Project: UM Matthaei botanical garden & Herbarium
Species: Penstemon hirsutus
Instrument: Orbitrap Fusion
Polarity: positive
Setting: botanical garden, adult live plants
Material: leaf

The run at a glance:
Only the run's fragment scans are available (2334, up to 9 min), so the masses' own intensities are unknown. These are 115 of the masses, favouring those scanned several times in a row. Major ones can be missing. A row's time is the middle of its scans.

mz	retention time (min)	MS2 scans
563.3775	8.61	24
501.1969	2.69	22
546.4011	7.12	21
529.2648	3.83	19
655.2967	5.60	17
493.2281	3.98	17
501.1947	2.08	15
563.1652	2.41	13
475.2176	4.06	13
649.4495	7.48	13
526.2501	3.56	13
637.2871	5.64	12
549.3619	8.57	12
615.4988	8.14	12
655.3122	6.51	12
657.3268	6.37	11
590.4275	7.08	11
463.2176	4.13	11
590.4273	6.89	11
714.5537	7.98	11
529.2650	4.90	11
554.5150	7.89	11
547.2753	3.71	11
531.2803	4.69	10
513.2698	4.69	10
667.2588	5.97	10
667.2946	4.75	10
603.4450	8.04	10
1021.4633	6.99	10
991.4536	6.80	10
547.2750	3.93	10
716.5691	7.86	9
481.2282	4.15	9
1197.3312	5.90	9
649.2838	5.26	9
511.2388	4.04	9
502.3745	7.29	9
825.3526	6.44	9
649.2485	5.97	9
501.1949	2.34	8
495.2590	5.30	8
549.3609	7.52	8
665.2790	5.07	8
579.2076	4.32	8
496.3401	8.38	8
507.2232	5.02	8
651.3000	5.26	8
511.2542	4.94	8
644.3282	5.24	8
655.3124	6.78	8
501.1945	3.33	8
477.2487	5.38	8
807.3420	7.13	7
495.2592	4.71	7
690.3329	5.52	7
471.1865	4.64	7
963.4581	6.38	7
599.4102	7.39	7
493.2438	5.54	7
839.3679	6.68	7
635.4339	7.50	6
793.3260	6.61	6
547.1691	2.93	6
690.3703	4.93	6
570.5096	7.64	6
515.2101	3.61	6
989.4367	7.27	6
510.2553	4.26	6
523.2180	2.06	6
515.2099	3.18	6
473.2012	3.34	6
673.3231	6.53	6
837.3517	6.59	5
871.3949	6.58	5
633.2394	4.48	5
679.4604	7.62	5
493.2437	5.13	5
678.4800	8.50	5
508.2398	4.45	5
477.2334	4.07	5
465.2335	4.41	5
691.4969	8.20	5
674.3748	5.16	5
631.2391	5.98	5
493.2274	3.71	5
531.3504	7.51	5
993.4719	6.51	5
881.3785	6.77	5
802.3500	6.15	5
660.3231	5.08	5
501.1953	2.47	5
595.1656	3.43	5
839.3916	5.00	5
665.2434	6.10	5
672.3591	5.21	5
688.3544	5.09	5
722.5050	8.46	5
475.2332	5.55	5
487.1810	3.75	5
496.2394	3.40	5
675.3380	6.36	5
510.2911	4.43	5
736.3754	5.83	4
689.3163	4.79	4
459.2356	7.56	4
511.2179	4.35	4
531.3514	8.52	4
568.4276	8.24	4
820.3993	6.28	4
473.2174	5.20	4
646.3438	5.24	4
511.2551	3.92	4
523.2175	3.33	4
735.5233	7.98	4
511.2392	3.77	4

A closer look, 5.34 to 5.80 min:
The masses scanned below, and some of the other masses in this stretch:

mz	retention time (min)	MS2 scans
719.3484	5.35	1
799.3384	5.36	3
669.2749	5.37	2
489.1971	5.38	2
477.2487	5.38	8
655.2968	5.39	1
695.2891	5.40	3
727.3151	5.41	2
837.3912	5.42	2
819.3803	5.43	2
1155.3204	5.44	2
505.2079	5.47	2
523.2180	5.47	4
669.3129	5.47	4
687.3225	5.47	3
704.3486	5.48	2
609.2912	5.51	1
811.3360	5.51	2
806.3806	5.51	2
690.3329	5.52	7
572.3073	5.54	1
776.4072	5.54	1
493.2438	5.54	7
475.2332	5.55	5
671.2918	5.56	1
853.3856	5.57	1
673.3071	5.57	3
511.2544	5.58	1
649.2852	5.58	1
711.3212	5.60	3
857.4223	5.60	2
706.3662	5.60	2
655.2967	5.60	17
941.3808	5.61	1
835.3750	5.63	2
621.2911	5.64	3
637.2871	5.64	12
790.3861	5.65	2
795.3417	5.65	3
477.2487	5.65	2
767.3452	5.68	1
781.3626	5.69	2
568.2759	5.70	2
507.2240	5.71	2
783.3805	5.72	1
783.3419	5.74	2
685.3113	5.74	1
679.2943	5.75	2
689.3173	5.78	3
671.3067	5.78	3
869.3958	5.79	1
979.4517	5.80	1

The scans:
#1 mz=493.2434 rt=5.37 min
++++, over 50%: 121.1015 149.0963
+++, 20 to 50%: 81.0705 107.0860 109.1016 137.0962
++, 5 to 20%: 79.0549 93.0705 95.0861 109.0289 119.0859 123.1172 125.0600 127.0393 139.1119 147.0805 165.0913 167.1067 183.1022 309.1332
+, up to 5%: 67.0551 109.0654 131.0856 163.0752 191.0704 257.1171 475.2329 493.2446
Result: Composition C26H37O9+; not identified further. Estimated probability 0.99.

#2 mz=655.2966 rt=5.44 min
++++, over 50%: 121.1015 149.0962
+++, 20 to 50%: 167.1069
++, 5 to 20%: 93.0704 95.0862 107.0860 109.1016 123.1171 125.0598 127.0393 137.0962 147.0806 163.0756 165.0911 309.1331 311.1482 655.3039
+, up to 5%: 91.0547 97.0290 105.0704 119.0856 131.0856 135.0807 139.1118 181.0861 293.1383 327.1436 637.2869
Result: Ion C32H47O14+, likely [M+H]+ of C32H46O14; structure open. Estimated probability 0.74.

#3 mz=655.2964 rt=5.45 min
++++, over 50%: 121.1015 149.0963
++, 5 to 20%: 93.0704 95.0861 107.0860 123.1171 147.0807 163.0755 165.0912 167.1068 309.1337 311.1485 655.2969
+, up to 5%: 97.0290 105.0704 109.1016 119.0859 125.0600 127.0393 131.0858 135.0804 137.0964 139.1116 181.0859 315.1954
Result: Composition C32H47O14+; not identified further. Estimated probability 0.98.

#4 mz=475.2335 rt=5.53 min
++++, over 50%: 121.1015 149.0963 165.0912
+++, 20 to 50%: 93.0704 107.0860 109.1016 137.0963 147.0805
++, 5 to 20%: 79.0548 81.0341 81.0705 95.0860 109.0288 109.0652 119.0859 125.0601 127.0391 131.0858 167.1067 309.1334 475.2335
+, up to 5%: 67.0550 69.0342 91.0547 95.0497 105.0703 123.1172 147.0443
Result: Best ion formula, uncertain: C26H35O8+. Estimated probability 0.84.

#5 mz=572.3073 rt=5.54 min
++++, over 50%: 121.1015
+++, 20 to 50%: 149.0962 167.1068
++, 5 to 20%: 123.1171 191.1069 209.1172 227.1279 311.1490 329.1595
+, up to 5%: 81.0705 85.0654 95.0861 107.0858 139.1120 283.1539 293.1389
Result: Ion C28H46NO11+, likely [M+NH4]+ of C28H42O11; structure open. Estimated probability 0.96.

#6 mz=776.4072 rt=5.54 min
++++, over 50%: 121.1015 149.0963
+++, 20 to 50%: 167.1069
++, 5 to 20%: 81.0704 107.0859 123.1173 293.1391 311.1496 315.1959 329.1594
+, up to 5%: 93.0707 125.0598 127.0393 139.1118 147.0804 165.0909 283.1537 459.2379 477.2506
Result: Best ion formula, uncertain: C37H62NO16+. A better scan would help confirm this. Estimated probability 0.71.

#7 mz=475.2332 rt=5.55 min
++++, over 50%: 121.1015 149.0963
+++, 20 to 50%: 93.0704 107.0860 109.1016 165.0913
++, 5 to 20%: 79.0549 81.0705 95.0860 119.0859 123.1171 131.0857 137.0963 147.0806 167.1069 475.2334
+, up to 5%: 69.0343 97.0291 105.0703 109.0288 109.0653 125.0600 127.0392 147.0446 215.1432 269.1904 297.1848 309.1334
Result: Best ion formula, uncertain: C26H35O8+. Estimated probability 0.84.

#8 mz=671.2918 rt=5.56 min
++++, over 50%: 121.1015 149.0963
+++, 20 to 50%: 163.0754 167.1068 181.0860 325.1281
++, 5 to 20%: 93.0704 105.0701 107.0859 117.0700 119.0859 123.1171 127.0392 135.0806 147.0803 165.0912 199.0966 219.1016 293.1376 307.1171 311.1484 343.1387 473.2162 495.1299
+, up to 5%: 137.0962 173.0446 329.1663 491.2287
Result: Composition C32H47O15+; not identified further. Estimated probability 0.99.

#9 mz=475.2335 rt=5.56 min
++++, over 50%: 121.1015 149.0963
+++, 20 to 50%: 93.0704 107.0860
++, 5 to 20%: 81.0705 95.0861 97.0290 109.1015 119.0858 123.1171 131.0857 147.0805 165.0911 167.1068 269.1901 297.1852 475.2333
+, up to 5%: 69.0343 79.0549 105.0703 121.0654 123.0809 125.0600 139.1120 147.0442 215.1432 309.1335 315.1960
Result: Best ion formula, uncertain: C26H35O8+. Estimated probability 0.84.

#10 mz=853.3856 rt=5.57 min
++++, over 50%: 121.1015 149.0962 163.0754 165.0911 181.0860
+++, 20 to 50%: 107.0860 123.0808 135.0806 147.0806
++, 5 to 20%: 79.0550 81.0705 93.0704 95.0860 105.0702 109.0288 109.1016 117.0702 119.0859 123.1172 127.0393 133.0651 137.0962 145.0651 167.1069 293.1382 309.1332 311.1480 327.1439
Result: Low-mass fragments fit 137.0962 C9H13O+, 127.0393 C6H7O3+, 123.0808 C8H11O+, 107.0860 C8H11+, 93.0704 C7H9+. Formula: undetermined. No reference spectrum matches.

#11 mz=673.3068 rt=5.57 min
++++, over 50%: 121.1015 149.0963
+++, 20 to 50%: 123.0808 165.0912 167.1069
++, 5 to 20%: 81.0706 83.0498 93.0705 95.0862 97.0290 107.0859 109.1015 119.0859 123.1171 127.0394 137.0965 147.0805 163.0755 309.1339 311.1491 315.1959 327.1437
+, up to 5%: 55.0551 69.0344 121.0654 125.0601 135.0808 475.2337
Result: Ion C32H49O15+, likely [M+H]+ of C32H48O15; structure open. Estimated probability 0.85.

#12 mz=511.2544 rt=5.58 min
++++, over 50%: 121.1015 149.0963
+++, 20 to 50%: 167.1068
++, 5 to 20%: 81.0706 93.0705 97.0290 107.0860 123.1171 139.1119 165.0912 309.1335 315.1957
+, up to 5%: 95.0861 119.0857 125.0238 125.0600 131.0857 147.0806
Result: Composition C26H39O10+; not identified further. Estimated probability 0.97.

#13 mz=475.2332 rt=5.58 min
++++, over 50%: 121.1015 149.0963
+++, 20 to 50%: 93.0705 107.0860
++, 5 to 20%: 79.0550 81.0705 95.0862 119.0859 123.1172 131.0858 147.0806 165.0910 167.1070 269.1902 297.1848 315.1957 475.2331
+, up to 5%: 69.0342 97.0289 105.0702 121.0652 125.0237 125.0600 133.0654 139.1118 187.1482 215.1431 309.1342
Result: Best ion formula, uncertain: C26H35O8+. Estimated probability 0.84.

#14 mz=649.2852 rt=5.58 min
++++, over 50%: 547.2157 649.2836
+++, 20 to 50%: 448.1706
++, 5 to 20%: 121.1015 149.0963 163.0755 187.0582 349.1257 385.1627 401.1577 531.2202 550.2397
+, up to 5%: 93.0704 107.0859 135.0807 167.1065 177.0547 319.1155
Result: Best ion formula, uncertain: C31H46NaO13+. A better scan would help confirm this. Estimated probability 0.61.

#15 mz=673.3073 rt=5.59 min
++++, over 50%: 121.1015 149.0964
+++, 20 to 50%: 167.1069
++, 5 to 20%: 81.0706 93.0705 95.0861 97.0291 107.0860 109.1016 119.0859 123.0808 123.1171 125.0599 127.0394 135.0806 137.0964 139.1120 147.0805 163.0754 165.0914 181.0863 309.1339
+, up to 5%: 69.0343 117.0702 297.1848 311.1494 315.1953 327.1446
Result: Ion C32H49O15+, likely [M+H]+ of C32H48O15; structure open. Estimated probability 0.85.

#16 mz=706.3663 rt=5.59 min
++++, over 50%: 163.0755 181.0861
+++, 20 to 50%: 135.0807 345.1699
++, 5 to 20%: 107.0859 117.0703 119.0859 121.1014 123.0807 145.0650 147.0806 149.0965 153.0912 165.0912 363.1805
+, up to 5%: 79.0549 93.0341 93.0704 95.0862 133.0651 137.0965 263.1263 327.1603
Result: Best ion formula, uncertain: C33H56NO15+. Estimated probability 0.53.

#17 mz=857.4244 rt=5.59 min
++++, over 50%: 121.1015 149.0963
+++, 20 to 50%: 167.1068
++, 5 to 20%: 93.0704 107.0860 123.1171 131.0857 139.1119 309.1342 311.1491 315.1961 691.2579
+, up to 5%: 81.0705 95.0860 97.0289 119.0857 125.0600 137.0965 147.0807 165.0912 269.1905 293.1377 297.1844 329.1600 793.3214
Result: Best ion formula, uncertain: C40H73O13S3+. Estimated probability 0.55.

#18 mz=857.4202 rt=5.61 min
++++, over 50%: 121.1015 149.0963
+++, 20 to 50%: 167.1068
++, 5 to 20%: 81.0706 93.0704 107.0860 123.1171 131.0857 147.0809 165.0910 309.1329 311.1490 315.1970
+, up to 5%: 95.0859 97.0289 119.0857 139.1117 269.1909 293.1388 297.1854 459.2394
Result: Best ion formula, uncertain: C40H73O13S3+. Estimated probability 0.55.

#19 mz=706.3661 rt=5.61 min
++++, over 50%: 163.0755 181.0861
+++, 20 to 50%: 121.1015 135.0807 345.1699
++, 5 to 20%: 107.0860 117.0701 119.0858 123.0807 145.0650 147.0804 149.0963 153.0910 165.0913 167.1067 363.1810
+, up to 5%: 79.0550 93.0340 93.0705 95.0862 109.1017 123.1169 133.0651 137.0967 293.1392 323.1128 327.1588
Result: Best ion formula, uncertain: C33H56NO15+. Estimated probability 0.53.

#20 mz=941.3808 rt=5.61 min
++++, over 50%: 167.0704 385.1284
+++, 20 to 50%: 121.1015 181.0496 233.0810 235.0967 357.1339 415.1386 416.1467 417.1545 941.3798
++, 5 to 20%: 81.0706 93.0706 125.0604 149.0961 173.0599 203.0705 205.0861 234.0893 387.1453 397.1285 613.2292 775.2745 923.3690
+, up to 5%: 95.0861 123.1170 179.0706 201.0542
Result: Low-mass fragments fit 125.0604 C7H9O2+, 93.0706 C7H9+, 81.0706 C6H9+. Formula: undetermined. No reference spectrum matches.

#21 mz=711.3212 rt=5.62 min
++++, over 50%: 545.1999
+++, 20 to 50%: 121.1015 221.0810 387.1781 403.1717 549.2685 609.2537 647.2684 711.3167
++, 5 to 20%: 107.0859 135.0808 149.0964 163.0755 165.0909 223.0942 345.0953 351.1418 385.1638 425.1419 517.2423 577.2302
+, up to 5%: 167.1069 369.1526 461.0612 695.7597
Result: Losses from the precursor: C6H10O5 to 549.2685. Low-mass fragments fit 107.0859 C8H11+. Formula: undetermined. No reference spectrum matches.

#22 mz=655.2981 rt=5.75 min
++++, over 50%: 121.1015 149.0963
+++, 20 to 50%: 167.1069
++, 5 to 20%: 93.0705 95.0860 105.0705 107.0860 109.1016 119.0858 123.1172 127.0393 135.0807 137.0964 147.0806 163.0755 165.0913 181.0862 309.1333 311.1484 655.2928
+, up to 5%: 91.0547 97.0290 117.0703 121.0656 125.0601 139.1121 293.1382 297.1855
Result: Comes out with scan 11, and together they fit one molecule, C32H48O15, as [M+H]+ there and [M+H-H2O]+ here. The ion is then C32H47O14+.

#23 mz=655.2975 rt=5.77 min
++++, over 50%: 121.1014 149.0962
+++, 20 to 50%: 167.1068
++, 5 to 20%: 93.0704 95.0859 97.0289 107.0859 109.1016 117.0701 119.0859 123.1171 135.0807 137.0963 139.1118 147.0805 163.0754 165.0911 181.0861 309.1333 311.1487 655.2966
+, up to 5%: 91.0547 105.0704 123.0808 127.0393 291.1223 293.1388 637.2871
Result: Elutes with scan 11, and the two masses fit one molecule, C32H48O15, as [M+H]+ there and [M+H-H2O]+ here. The ion is then C32H47O14+.

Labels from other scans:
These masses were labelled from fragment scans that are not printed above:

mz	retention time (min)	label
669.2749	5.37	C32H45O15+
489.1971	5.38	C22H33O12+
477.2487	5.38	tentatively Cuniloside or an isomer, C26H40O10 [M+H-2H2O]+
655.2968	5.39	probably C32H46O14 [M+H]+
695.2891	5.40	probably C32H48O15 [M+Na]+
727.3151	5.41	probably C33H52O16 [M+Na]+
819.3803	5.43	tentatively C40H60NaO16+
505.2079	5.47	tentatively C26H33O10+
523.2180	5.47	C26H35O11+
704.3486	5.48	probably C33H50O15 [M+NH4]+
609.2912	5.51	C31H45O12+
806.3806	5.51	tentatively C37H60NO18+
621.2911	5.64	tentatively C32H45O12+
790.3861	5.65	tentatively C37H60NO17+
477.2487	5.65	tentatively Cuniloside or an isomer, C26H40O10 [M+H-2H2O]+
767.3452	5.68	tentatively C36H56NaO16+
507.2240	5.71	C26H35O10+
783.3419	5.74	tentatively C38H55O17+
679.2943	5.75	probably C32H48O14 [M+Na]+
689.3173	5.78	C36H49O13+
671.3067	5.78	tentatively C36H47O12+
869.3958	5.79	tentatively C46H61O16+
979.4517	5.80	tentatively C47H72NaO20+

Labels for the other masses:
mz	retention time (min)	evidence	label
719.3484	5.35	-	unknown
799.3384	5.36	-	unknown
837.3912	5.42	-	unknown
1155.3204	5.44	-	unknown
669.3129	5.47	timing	probably [M+H-H2O]+ of the molecule that gives 704.3486 (C33H50O15)
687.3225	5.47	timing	probably [M+H]+ of the molecule that gives 704.3486 (C33H50O15)
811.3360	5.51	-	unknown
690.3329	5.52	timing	probably [M+NH4]+ of the molecule that gives 673.3071 (C32H48O15)
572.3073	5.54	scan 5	probably C28H42O11 [M+NH4]+
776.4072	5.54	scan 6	tentatively C37H62NO16+
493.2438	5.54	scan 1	C26H37O9+
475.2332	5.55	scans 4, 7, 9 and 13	tentatively C26H35O8+
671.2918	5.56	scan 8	C32H47O15+
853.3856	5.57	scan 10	unknown
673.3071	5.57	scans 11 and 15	probably C32H48O15 [M+H]+
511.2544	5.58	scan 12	C26H39O10+
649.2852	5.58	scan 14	tentatively C31H46NaO13+
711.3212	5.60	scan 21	unknown
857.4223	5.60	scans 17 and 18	tentatively C40H73O13S3+
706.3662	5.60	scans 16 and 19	tentatively C33H56NO15+
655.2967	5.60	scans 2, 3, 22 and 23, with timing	probably [M+H-H2O]+ of the molecule that gives 673.3071 (C32H48O15)
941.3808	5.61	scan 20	unknown
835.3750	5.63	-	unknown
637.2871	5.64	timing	probably [M+H-2H2O]+ of the molecule that gives 673.3071 (C32H48O15)
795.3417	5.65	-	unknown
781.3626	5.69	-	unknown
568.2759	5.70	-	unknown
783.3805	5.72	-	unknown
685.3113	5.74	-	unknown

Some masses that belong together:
- At 5.48 min, 3 masses probably come from one molecule, C33H50O15: 704.3486 [M+NH4]+, 687.3225 [M+H]+ and 669.3129 [M+H-H2O]+.
- At 5.57 min, 4 masses probably come from one molecule, C32H48O15: 673.3071 [M+H]+, 690.3329 [M+NH4]+, 655.2967 [M+H-H2O]+ and 637.2871 [M+H-2H2O]+.